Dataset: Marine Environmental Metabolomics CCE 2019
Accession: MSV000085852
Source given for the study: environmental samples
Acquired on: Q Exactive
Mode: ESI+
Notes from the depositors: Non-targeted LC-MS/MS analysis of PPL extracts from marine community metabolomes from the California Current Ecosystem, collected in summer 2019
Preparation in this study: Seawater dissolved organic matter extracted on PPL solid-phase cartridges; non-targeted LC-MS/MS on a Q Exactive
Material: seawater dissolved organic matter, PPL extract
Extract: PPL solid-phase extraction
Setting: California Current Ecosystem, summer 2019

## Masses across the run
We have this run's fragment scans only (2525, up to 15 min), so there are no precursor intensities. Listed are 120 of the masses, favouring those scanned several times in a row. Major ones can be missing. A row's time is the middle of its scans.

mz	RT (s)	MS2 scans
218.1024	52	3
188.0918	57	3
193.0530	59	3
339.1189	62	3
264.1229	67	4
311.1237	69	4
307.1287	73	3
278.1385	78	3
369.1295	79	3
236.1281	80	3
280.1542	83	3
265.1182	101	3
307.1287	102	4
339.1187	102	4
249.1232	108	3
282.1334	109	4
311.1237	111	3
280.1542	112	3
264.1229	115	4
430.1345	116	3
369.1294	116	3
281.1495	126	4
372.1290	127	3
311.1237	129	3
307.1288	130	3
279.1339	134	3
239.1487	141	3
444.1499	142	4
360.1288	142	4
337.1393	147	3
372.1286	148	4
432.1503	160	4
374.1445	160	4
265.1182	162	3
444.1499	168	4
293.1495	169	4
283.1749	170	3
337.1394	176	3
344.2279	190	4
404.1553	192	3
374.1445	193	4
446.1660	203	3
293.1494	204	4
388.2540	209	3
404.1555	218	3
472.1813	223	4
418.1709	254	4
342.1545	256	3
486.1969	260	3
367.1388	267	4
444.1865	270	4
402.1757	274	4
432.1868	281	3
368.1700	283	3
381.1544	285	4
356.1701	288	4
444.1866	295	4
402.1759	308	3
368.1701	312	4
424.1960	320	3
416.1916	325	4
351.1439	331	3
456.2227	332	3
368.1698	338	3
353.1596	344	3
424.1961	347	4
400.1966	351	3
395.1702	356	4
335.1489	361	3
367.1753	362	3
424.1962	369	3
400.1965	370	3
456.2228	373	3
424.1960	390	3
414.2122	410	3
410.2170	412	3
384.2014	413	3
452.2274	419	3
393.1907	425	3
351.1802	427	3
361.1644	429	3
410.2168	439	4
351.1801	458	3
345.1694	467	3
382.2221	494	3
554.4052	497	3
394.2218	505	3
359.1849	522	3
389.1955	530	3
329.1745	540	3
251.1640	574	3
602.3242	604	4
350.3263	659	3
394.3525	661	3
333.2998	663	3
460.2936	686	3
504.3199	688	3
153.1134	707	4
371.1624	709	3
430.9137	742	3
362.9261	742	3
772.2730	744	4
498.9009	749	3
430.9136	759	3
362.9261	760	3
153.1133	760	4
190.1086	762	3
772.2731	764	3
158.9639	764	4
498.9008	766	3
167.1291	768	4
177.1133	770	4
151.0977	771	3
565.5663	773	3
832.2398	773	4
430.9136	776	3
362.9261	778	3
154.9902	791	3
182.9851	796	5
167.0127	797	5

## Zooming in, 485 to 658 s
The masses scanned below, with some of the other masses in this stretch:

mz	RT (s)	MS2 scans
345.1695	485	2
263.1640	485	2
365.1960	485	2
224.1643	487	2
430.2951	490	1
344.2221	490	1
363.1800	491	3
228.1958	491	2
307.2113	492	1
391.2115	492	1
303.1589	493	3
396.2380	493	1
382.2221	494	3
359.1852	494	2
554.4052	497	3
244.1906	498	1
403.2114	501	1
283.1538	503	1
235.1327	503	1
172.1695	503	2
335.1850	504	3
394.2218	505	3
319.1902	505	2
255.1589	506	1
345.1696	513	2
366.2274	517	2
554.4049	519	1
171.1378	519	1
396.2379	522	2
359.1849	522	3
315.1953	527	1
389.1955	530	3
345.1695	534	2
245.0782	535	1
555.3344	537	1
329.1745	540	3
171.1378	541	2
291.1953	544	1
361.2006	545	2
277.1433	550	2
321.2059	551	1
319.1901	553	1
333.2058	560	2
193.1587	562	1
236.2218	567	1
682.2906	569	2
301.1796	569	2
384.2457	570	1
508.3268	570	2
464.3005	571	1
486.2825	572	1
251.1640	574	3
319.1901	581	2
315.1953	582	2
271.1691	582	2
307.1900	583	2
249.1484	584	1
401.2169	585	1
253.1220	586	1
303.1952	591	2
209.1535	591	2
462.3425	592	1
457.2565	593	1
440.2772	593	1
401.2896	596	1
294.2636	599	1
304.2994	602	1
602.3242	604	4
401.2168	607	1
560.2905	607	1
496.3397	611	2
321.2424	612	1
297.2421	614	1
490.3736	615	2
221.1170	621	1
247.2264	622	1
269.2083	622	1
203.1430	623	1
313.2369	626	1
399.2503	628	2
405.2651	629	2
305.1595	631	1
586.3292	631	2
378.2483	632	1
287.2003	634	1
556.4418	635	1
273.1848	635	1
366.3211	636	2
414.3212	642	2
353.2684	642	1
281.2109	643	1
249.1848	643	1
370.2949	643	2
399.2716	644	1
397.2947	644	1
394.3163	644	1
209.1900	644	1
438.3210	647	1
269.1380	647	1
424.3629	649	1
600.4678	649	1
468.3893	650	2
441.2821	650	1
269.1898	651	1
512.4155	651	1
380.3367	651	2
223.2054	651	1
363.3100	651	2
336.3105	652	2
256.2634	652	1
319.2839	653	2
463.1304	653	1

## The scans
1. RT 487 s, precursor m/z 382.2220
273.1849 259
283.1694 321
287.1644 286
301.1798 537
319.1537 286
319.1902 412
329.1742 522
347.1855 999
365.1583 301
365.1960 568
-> Ion C20H32NO6+, likely [M+NH4]+ of C20H28O6; structure open.
Peak assignments: 365.1960 = C20H29O6+; 347.1855 = C20H27O5+; 301.1798 = C19H25O3+; 287.1644 = C18H23O3+; 283.1694 = C19H23O2+; 273.1849 = C18H25O2+

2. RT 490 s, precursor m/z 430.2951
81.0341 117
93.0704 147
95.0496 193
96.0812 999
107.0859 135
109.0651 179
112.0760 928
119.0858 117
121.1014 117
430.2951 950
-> Ion formula C26H40NO4+; adduct and structure open.
Peak assignments: 430.2951 = C26H40NO4+ precursor; 121.1014 = C9H13+; 119.0858 = C9H11+; 112.0760 = C6H10NO+; 109.0651 = C7H9O+; 107.0859 = C8H11+; 96.0812 = C6H10N+; 95.0496 = C6H7O+; 93.0704 = C7H9+; 81.0341 = C5H5O+

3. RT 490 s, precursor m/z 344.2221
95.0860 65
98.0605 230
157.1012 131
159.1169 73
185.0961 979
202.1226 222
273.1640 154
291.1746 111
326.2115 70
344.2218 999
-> Ion formula C21H30NO3+; adduct and structure open.
Peak assignments: 344.2218 = C21H30NO3+ precursor; 326.2115 = C21H28NO2+; 291.1746 = C21H23O+; 273.1640 = C21H21+; 202.1226 = C13H16NO+; 185.0961 = C13H13O+; 159.1169 = C12H15+; 98.0605 = C5H8NO+; 95.0860 = C7H11+

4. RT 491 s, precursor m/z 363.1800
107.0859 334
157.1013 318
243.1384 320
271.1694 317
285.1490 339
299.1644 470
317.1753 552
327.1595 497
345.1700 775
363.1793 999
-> Ion formula C20H27O6+; adduct and structure open.
Peak assignments: 363.1793 = C20H27O6+ precursor; 345.1700 = C20H25O5+; 327.1595 = C20H23O4+; 317.1753 = C19H25O4+; 299.1644 = C19H23O3+; 285.1490 = C18H21O3+; 271.1694 = C18H23O2+; 243.1384 = C16H19O2+; 107.0859 = C8H11+

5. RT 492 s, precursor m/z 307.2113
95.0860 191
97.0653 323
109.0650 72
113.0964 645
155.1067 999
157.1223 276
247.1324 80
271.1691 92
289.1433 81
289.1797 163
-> Ion C15H31O6+, likely [M+H]+ of C15H30O6; structure open. Likely class: Fatty Acyls.
Peak assignments: 157.1223 = C9H17O2+; 155.1067 = C9H15O2+; 113.0964 = C7H13O+; 109.0650 = C7H9O+; 97.0653 = C6H9O+; 95.0860 = C7H11+
Chance of each structure for C15H30O6 [M+H]+: 2-[2-[2-(2-hydroxyethoxy)ethoxy]ethoxy]ethyl heptanoate, CCCCCCC(=O)OCCOCCOCCOCCO 44%; none of these 56%

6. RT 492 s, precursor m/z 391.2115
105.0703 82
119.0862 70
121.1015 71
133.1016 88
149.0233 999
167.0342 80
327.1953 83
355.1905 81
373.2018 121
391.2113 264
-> Ion formula C22H31O6+; adduct and structure open.
Peak assignments: 391.2113 = C22H31O6+ precursor; 373.2018 = C22H29O5+; 355.1905 = C22H27O4+; 167.0342 = C8H7O4+; 149.0233 = C8H5O3+; 121.1015 = C9H13+; 119.0862 = C9H11+; 105.0703 = C8H9+

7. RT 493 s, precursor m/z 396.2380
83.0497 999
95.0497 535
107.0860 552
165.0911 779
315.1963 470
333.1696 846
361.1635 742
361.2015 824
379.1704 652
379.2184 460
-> Ion C21H34NO6+, likely [M+NH4]+ of C21H30O6; structure open.
Peak assignments: 361.2015 = C21H29O5+; 315.1963 = C20H27O3+; 165.0911 = C10H13O2+; 107.0860 = C8H11+; 95.0497 = C6H7O+; 83.0497 = C5H7O+

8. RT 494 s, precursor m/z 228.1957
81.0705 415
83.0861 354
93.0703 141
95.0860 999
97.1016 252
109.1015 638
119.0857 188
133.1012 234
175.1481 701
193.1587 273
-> Ion formula C13H26NO2+; adduct and structure open. Likely class: Fatty Acyls.
Peak assignments: 193.1587 = C13H21O+; 175.1481 = C13H19+; 119.0857 = C9H11+; 109.1015 = C8H13+; 97.1016 = C7H13+; 95.0860 = C7H11+; 93.0703 = C7H9+; 83.0861 = C6H11+; 81.0705 = C6H9+

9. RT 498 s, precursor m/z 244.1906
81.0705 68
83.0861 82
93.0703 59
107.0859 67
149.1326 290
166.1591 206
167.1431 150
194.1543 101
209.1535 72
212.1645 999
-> Ion C13H26NO3+, likely [M+H]+ of C13H25NO3; structure open.
Peak assignments: 212.1645 = C12H22NO2+; 209.1535 = C13H21O2+; 194.1543 = C12H20NO+; 167.1431 = C11H19O+; 166.1591 = C11H20N+; 149.1326 = C11H17+; 107.0859 = C8H11+; 93.0703 = C7H9+; 83.0861 = C6H11+; 81.0705 = C6H9+

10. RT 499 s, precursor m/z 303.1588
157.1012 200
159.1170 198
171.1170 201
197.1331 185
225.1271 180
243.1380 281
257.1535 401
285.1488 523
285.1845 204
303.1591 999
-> Ion formula C18H23O4+; adduct and structure open.
Peak assignments: 303.1591 = C18H23O4+ precursor; 285.1488 = C18H21O3+; 257.1535 = C17H21O2+; 243.1380 = C16H19O2+; 225.1271 = C16H17O+; 197.1331 = C15H17+; 171.1170 = C13H15+; 159.1170 = C12H15+

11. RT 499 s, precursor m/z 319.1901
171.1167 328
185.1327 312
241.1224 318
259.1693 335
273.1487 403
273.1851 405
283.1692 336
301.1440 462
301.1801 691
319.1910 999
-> Ion formula C19H27O4+; adduct and structure open.
Peak assignments: 319.1910 = C19H27O4+ precursor; 301.1801 = C19H25O3+; 283.1692 = C19H23O2+; 273.1851 = C18H25O2+; 273.1487 = C17H21O3+; 259.1693 = C17H23O2+; 241.1224 = C16H17O2+; 185.1327 = C14H17+; 171.1167 = C13H15+

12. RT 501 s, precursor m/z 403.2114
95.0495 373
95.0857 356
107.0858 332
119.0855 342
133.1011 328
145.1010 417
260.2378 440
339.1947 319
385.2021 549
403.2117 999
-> Ion formula C23H31O6+; adduct and structure open.
Peak assignments: 403.2117 = C23H31O6+ precursor; 385.2021 = C23H29O5+; 119.0855 = C9H11+; 107.0858 = C8H11+; 95.0857 = C7H11+; 95.0495 = C6H7O+

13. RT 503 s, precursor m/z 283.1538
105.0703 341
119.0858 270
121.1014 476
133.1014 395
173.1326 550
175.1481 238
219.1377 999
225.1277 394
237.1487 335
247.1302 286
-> Ion C15H23O5+, likely [M+H]+ of C15H22O5; structure open.
Peak assignments: 237.1487 = C14H21O3+; 219.1377 = C14H19O2+; 175.1481 = C13H19+; 173.1326 = C13H17+; 121.1014 = C9H13+; 119.0858 = C9H11+; 105.0703 = C8H9+

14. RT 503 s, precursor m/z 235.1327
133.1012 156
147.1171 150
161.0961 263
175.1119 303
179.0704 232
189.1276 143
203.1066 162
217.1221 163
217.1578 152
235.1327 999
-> Ion C14H19O3+, likely [M+H]+ of C14H18O3; structure open.
Peak assignments: 235.1327 = C14H19O3+ precursor; 217.1221 = C14H17O2+; 203.1066 = C13H15O2+; 189.1276 = C13H17O+; 179.0704 = C10H11O3+; 175.1119 = C12H15O+; 161.0961 = C11H13O+; 147.1171 = C11H15+

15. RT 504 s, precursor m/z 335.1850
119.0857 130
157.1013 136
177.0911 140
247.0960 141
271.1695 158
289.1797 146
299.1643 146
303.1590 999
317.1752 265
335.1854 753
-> Ion formula C19H27O5+; adduct and structure open.
Peak assignments: 335.1854 = C19H27O5+ precursor; 317.1752 = C19H25O4+; 303.1590 = C18H23O4+; 299.1643 = C19H23O3+; 289.1797 = C18H25O3+; 271.1695 = C18H23O2+; 177.0911 = C11H13O2+; 119.0857 = C9H11+

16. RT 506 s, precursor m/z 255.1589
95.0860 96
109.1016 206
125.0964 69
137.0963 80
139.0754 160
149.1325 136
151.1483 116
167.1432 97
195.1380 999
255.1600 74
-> Ion formula C14H23O4+; adduct and structure open.
Peak assignments: 255.1600 = C14H23O4+ precursor; 195.1380 = C12H19O2+; 167.1432 = C11H19O+; 151.1483 = C11H19+; 149.1325 = C11H17+; 139.0754 = C8H11O2+; 137.0963 = C9H13O+; 125.0964 = C8H13O+; 109.1016 = C8H13+; 95.0860 = C7H11+

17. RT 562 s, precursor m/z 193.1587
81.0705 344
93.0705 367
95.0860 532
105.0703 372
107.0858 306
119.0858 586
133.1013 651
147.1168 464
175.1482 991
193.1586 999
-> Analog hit: 12-Hydroxy lauric acid | O=C(O)CCCCCCCCCCCO | [M+H-2H2O]+ | delta +12.0000 | +C. That gives C13H21O+. The formula is firmer than the structure.
Peak assignments: 193.1586 = C13H21O+ precursor; 175.1482 = C13H19+; 147.1168 = C11H15+; 119.0858 = C9H11+; 107.0858 = C8H11+; 105.0703 = C8H9+; 95.0860 = C7H11+; 93.0705 = C7H9+; 81.0705 = C6H9+

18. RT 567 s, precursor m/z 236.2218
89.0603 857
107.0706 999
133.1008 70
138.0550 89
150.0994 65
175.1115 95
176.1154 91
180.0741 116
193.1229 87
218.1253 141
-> Ion formula C12H30NO3+; adduct and structure open. Another ion of the same compound would help confirm this.
Peak assignments: 107.0706 = C4H11O3+

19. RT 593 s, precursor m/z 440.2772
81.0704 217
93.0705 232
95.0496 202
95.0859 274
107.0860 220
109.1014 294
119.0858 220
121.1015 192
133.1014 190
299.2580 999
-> Fragments are those of a lysophosphatidylethanolamine. Mass fits LPE 15:0, C20H42NO7P, as [M+H]+.
Peak assignments: 299.2580 = C18H35O3+; 121.1015 = C9H13+; 119.0858 = C9H11+; 109.1014 = C8H13+; 107.0860 = C8H11+; 95.0859 = C7H11+; 95.0496 = C6H7O+; 93.0705 = C7H9+; 81.0704 = C6H9+

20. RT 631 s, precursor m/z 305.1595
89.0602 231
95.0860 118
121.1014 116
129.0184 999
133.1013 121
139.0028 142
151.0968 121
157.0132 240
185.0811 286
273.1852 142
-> Ion C14H25O7+, likely [M+H]+ of C14H24O7; structure open. Likely class: Carboxylic acids and derivatives.
Peak assignments: 185.0811 = C9H13O4+; 157.0132 = C6H5O5+; 151.0968 = C6H15O4+; 129.0184 = C5H5O4+; 121.1014 = C9H13+; 95.0860 = C7H11+; 89.0602 = C4H9O2+

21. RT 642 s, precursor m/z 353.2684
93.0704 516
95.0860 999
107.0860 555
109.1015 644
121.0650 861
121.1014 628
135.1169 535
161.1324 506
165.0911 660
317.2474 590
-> Ion C21H37O4+, likely [M+H]+ of C21H36O4; structure open.
Peak assignments: 165.0911 = C10H13O2+; 161.1324 = C12H17+; 135.1169 = C10H15+; 121.1014 = C9H13+; 121.0650 = C8H9O+; 109.1015 = C8H13+; 107.0860 = C8H11+; 95.0860 = C7H11+; 93.0704 = C7H9+
Chance of each structure for C21H36O4 [M+H]+: 2-[2-[2-(4-nonylphenoxy)ethoxy]ethoxy]ethanol, CCCCCCCCCc1ccc(OCCOCCOCCO)cc1 20%; none of these 80%

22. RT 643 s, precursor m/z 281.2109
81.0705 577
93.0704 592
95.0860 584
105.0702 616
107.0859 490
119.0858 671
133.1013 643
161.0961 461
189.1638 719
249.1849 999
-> Ion formula C17H29O3+; adduct and structure open.
Peak assignments: 249.1849 = C16H25O2+; 189.1638 = C14H21+; 119.0858 = C9H11+; 107.0859 = C8H11+; 105.0702 = C8H9+; 95.0860 = C7H11+; 93.0704 = C7H9+; 81.0705 = C6H9+

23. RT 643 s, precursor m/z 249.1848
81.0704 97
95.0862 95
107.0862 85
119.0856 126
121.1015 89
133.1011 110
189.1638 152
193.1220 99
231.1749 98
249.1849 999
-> Ion formula C16H25O2+; adduct and structure open.
Peak assignments: 249.1849 = C16H25O2+ precursor; 231.1749 = C16H23O+; 193.1220 = C12H17O2+; 189.1638 = C14H21+; 121.1015 = C9H13+; 119.0856 = C9H11+; 107.0862 = C8H11+; 95.0862 = C7H11+; 81.0704 = C6H9+

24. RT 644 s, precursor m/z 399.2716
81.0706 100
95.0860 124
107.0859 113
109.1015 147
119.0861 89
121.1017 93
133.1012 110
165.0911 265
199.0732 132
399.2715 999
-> Ion C20H40NaO6+, likely [M+Na]+ of C20H40O6; structure open. Another ion of the same compound would help confirm this.
Peak assignments: 399.2715 = C20H40NaO6+ precursor; 165.0911 = C10H13O2+; 121.1017 = C9H13+; 119.0861 = C9H11+; 109.1015 = C8H13+; 107.0859 = C8H11+; 95.0860 = C7H11+; 81.0706 = C6H9+

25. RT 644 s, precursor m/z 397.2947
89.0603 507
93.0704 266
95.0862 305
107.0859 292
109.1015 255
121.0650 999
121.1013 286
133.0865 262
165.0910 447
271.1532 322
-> Ion C23H41O5+, likely [M+H]+ of C23H40O5; structure open.
Peak assignments: 165.0910 = C10H13O2+; 121.1013 = C9H13+; 121.0650 = C8H9O+; 109.1015 = C8H13+; 107.0859 = C8H11+; 95.0862 = C7H11+; 93.0704 = C7H9+
Chance of each structure for C23H40O5 [M+H]+: nonoxynol 4, CCCCCCCCCc1ccc(OCCOCCOCCOCCO)cc1 22%; none of these 78%

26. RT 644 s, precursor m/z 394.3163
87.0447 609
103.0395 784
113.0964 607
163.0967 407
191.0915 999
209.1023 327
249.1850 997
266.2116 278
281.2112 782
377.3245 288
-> Elutes with scan 24, and together they fit one molecule, C20H40O6, as [M+Na]+ there and [M+NH4]+ here. So this ion is probably C20H44NO6+.
Peak assignments: 281.2112 = C17H29O3+; 209.1023 = C8H17O6+; 191.0915 = C8H15O5+; 163.0967 = C7H15O4+; 113.0964 = C7H13O+; 103.0395 = C4H7O3+; 87.0447 = C4H7O2+

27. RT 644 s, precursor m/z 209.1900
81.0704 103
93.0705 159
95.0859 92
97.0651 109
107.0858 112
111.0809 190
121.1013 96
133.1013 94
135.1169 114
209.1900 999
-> Ion formula C14H25O+; adduct and structure open.
Peak assignments: 209.1900 = C14H25O+ precursor; 135.1169 = C10H15+; 121.1013 = C9H13+; 111.0809 = C7H11O+; 107.0858 = C8H11+; 97.0651 = C6H9O+; 95.0859 = C7H11+; 93.0705 = C7H9+; 81.0704 = C6H9+

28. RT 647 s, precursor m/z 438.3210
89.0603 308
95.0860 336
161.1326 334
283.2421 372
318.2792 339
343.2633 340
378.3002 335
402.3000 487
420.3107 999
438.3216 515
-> Ion formula C25H44NO5+; adduct and structure open.
Peak assignments: 438.3216 = C25H44NO5+ precursor; 343.2633 = C23H35O2+; 318.2792 = C21H36NO+; 161.1326 = C12H17+; 95.0860 = C7H11+

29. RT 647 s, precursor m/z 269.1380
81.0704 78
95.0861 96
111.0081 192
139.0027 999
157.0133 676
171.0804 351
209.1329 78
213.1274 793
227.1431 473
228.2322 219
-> Ion formula C14H21O5+; adduct and structure open. Another ion of the same compound would help confirm this.
Peak assignments: 171.0804 = C12H11O+; 157.0133 = C6H5O5+; 111.0081 = C5H3O3+; 95.0861 = C7H11+; 81.0704 = C6H9+

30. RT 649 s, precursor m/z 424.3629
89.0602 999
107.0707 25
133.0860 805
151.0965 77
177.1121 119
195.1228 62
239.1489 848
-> Likely Laureth-5, CCCCCCCCCCCCOCCOCCOCCOCCOCCO or a close isomer (C22H46O6, [M+NH4]+).
Peak assignments: 239.1489 = C10H23O6+; 195.1228 = C8H19O5+; 151.0965 = C6H15O4+
Chance of each structure for C22H46O6 [M+NH4]+: Laureth-5, CCCCCCCCCCCCOCCOCCOCCOCCOCCO 49%; CCCCCCCCCCC(C)OCCOCCOCCOCCOCCO 17%; CCCCCCCCCC(CC)OCCOCCOCCOCCOCCO 9%; CCCCCCCC(CCCC)OCCOCCOCCOCCOCCO 4%; none of these 21%

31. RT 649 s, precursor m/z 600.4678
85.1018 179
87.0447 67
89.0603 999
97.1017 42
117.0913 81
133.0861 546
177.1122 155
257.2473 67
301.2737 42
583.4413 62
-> [M+NH4]+ of C30H62O10; a weak lead is CCCCCCCCCCOCC(C)OCC(C)OCCOCCOCCOCCOCCOCCOCCO or something close to it. Likely class: Organooxygen compounds.
Peak assignments: 177.1122 = C8H17O4+; 117.0913 = C6H13O2+; 97.1017 = C7H13+; 89.0603 = C4H9O2+; 87.0447 = C4H7O2+; 85.1018 = C6H13+
Chance of each structure for C30H62O10 [M+NH4]+: CCCCCCCCCCOCC(C)OCC(C)OCCOCCOCCOCCOCCOCCOCCO 41%; Polidocanol, CCCCCCCCCCCCOCCOCCOCCOCCOCCOCCOCCOCCOCCO 3%; none of these 56%

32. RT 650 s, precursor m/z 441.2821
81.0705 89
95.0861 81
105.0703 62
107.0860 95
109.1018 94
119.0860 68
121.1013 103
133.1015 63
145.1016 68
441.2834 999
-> Tentative formulas, best first: C22H42NaO7+ 0.14. Fragments with one fitting formula: 121.1013 C9H13+, 119.0860 C9H11+, 109.1018 C8H13+, 107.0860 C8H11+, 105.0703 C8H9+, 95.0861 C7H11+, 81.0705 C6H9+.

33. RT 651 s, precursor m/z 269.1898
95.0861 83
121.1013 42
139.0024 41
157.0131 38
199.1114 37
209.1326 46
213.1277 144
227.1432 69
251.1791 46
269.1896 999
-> Ion formula C19H25O+; adduct and structure open.
Peak assignments: 269.1896 = C19H25O+ precursor; 227.1432 = C16H19O+; 213.1277 = C15H17O+; 209.1326 = C16H17+; 199.1114 = C14H15O+; 121.1013 = C9H13+; 95.0861 = C7H11+

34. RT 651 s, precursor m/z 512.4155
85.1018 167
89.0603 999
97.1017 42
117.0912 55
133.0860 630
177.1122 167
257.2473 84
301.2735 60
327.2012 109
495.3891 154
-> Level 3: related to the [M+NH4]+ ion of Polidocanol, CCCCCCCCCCCCOCCOCCOCCOCCOCCOCCOCCOCCOCCO, with -C4H8O2 (-88.0524 Da). Formula C26H54O8, [M+NH4]+. The link is tentative.
Peak assignments: 495.3891 = C26H55O8+; 257.2473 = C16H33O2+; 177.1122 = C8H17O4+; 117.0912 = C6H13O2+; 97.1017 = C7H13+; 89.0603 = C4H9O2+; 85.1018 = C6H13+

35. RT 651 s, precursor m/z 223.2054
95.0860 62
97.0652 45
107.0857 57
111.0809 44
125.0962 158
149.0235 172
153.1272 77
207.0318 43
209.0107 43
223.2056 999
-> Ion C15H27O+, likely [M+H]+ of C15H26O; structure open.
Peak assignments: 223.2056 = C15H27O+ precursor; 153.1272 = C10H17O+; 125.0962 = C8H13O+; 111.0809 = C7H11O+; 107.0857 = C8H11+; 97.0652 = C6H9O+; 95.0860 = C7H11+

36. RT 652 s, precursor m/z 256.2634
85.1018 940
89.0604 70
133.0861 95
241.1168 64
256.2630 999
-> Ion formula C16H34NO+; adduct and structure open.
Peak assignments: 256.2630 = C16H34NO+ precursor; 85.1018 = C6H13+

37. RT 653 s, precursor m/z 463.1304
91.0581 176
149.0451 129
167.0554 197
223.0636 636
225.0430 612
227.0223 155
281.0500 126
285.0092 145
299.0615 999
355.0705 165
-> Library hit: CC1CN(c2ccc(OC(F)(F)F)cc2)CC(C)N1S(=O)(=O)c1cccc2c1CC(C(=O)O)C2; C23H25F3N2O5S; [M+H-2H2O]+.
Peak assignments: 355.0705 = C19H10F3N2O2+; 299.0615 = C16H13NO3S+•; 281.0500 = C16H8FNO3+•; 91.0581 = C4H11S+

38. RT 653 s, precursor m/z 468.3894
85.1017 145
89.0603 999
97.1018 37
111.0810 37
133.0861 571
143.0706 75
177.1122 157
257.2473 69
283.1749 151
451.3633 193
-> Ion C24H54NO7+, likely [M+NH4]+ of C24H50O7; structure open. Likely class: Organooxygen compounds.
Peak assignments: 451.3633 = C24H51O7+; 257.2473 = C16H33O2+; 143.0706 = C7H11O3+; 85.1017 = C6H13+
Chance of each structure for C24H50O7 [M+NH4]+: Hexaethylene glycol monododecyl ether, CCCCCCCCCCCCOCCOCCOCCOCCOCCOCCO 38%; CCCCCCCCCCC(C)OCCOCCOCCOCCOCCOCCO (in silico) 5%; none of these 57%

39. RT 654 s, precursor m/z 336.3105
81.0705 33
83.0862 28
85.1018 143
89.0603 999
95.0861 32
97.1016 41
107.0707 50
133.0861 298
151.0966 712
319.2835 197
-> Likely Triethylene Glycol Monododecyl Ether, CCCCCCCCCCCCOCCOCCOCCO or a close isomer (C18H38O4, [M+NH4]+). Likely class: Organooxygen compounds.
Peak assignments: 151.0966 = C6H15O4+; 107.0707 = C4H11O3+; 97.1016 = C7H13+; 85.1018 = C6H13+

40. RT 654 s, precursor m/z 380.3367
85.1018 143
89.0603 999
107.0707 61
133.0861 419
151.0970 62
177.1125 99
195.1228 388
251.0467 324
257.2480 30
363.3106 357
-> Likely 3,6,9,12-Tetraoxatetracosan-1-ol, CCCCCCCCCCCCOCCOCCOCCOCCO or a close isomer (C20H42O5, [M+NH4]+). Likely class: Organooxygen compounds.
Peak assignments: 363.3106 = C20H43O5+; 195.1228 = C8H19O5+; 151.0970 = C6H15O4+; 107.0707 = C4H11O3+; 85.1018 = C6H13+

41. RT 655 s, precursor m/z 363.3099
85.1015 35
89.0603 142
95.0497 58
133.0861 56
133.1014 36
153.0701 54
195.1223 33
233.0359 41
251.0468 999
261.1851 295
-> Comes out with scan 40, and the two masses fit one molecule, C20H42O5, as [M+NH4]+ there and [M+H]+ here. The ion is then C20H43O5+.

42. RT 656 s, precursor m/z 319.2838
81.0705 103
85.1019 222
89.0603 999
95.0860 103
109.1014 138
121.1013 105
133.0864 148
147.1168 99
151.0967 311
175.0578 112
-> Appears at about the same time as scan 39, and together they fit one molecule, C18H38O4, as [M+NH4]+ there and [M+H]+ here. [M+H]+ of C18H38O4; a weak lead is Triethylene Glycol Monododecyl Ether, CCCCCCCCCCCCOCCOCCOCCO or something close to it. This scan alone may not settle the call.
Peak assignments: 151.0967 = C6H15O4+; 147.1168 = C11H15+; 121.1013 = C9H13+; 109.1014 = C8H13+; 95.0860 = C7H11+; 85.1019 = C6H13+; 81.0705 = C6H9+

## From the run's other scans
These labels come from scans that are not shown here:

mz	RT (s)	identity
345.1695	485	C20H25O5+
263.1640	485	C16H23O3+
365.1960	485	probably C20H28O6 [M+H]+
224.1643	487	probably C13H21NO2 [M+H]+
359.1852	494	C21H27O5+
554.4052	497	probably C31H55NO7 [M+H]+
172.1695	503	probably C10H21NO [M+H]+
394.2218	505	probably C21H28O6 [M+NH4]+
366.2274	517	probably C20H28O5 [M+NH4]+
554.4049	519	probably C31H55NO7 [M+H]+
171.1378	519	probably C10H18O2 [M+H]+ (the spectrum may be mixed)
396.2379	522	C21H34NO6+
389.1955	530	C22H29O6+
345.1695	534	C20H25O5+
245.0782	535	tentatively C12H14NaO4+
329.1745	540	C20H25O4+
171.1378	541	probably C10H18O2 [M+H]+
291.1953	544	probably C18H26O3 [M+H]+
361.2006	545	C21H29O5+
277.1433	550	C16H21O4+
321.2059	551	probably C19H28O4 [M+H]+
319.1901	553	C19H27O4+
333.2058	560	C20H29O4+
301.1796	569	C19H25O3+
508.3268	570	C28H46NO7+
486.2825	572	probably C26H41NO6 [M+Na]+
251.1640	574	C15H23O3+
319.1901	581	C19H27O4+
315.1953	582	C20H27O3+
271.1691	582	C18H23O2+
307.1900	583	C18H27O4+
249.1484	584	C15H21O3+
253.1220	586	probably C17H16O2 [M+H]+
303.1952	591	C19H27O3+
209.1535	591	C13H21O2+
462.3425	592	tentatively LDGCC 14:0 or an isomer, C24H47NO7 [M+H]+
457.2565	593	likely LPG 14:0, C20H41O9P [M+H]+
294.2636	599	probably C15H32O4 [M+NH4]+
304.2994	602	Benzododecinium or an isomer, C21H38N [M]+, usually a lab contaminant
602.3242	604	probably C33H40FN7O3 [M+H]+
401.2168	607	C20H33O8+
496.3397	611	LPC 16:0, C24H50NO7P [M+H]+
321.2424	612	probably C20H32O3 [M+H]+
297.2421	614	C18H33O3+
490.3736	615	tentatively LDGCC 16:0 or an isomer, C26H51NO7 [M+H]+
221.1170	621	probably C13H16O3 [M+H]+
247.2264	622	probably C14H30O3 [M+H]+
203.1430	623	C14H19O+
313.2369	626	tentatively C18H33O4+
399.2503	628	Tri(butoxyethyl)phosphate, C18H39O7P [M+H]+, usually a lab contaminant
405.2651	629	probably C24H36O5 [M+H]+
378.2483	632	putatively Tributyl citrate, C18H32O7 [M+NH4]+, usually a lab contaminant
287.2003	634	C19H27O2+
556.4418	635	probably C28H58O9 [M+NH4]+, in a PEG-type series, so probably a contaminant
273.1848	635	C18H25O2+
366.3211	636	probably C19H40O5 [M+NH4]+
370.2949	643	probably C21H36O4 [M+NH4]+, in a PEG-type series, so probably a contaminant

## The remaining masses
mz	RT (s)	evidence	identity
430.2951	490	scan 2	C26H40NO4+
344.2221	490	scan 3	C21H30NO3+
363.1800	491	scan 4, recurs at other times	C20H27O6+ (perhaps background, or a peak's tail)
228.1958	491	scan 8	C13H26NO2+
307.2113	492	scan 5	probably C15H30O6 [M+H]+
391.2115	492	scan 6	C22H31O6+
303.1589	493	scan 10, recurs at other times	C18H23O4+ (perhaps background, or a peak's tail)
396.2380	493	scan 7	probably C21H30O6 [M+NH4]+
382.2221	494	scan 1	probably C20H28O6 [M+NH4]+
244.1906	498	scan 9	probably C13H25NO3 [M+H]+
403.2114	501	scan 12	C23H31O6+
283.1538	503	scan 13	probably C15H22O5 [M+H]+
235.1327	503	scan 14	probably C14H18O3 [M+H]+
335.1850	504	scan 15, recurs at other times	C19H27O5+ (perhaps background, or a peak's tail)
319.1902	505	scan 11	C19H27O4+
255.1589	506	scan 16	C14H23O4+
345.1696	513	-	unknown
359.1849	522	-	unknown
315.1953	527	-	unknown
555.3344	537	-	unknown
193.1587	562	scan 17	C13H21O+
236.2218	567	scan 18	probably C12H30NO3+
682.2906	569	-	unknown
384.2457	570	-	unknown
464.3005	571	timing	probably [M+H]+ of the molecule that gives 486.2825 (C26H41NO6)
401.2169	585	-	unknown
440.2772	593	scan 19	LPE 15:0, C20H42NO7P [M+H]+
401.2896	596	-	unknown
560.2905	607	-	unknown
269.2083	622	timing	probably [M+Na]+ of the molecule that gives 247.2264 (C14H30O3)
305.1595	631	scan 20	probably C14H24O7 [M+H]+
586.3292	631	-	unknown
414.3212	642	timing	probably [M+NH4]+ of the molecule that gives 397.2947 (C23H40O5)
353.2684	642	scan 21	probably C21H36O4 [M+H]+
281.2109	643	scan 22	C17H29O3+
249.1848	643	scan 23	C16H25O2+
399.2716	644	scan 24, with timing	probably [M+Na]+ of the molecule that gives 394.3163 (C20H40O6)
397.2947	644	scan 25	probably C23H40O5 [M+H]+
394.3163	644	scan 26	probably C20H40O6 [M+NH4]+
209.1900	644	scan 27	C14H25O+
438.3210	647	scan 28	C25H44NO5+
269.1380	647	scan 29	probably C14H21O5+
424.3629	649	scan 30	likely Laureth-5 or an isomer, C22H46O6 [M+NH4]+, usually a lab contaminant
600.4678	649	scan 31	tentatively CCCCCCCCCCOCC(C)OCC(C)OCCOCCOCCOCCOCCOCCOCCO or an isomer, C30H62O10 [M+NH4]+, usually a lab contaminant
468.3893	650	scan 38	probably C24H50O7 [M+NH4]+, in a PEG-type series, so probably a contaminant
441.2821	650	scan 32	unknown
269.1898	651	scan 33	C19H25O+
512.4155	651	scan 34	probably C26H54O8 [M+NH4]+, in a PEG-type series, so probably a contaminant
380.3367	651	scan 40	likely 3,6,9,12-Tetraoxatetracosan-1-ol or an isomer, C20H42O5 [M+NH4]+, usually a lab contaminant
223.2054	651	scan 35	probably C15H26O [M+H]+
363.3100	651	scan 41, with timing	probably [M+H]+ of the molecule that gives 380.3367 (likely 3,6,9,12-Tetraoxatetracosan-1-ol or an isomer), usually a lab contaminant
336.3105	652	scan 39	likely Triethylene Glycol Monododecyl Ether or an isomer, C18H38O4 [M+NH4]+, usually a lab contaminant
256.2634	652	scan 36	C16H34NO+
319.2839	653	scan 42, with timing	probably [M+H]+ of the molecule that gives 336.3105 (likely Triethylene Glycol Monododecyl Ether or an isomer), usually a lab contaminant
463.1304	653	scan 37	putatively CC1CN(c2ccc(OC(F)(F)F)cc2)CC(C)N1S(=O)(=O)c1cccc2c1CC(C(=O)O)C2, C23H25F3N2O5S [M+H-2H2O]+

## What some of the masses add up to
- At 572 s, 2 masses probably come from one molecule, C26H41NO6: 486.2825 [M+Na]+ and 464.3005 [M+H]+.
- At 622 s, 2 masses probably come from one molecule, C14H30O3: 247.2264 [M+H]+ and 269.2083 [M+Na]+.
- At 644 s, 2 masses probably come from one molecule, C23H40O5: 397.2947 [M+H]+ and 414.3212 [M+NH4]+.
- At 644 s, 2 masses probably come from one molecule, C20H40O6: 394.3163 [M+NH4]+ and 399.2716 [M+Na]+.
- At 651 s, 2 masses probably come from one molecule, likely 3,6,9,12-Tetraoxatetracosan-1-ol or an isomer (C20H42O5), usually a lab contaminant: 380.3367 [M+NH4]+ and 363.3100 [M+H]+.
- At 652 s, 2 masses probably come from one molecule, likely Triethylene Glycol Monododecyl Ether or an isomer (C18H38O4), usually a lab contaminant: 336.3105 [M+NH4]+ and 319.2839 [M+H]+.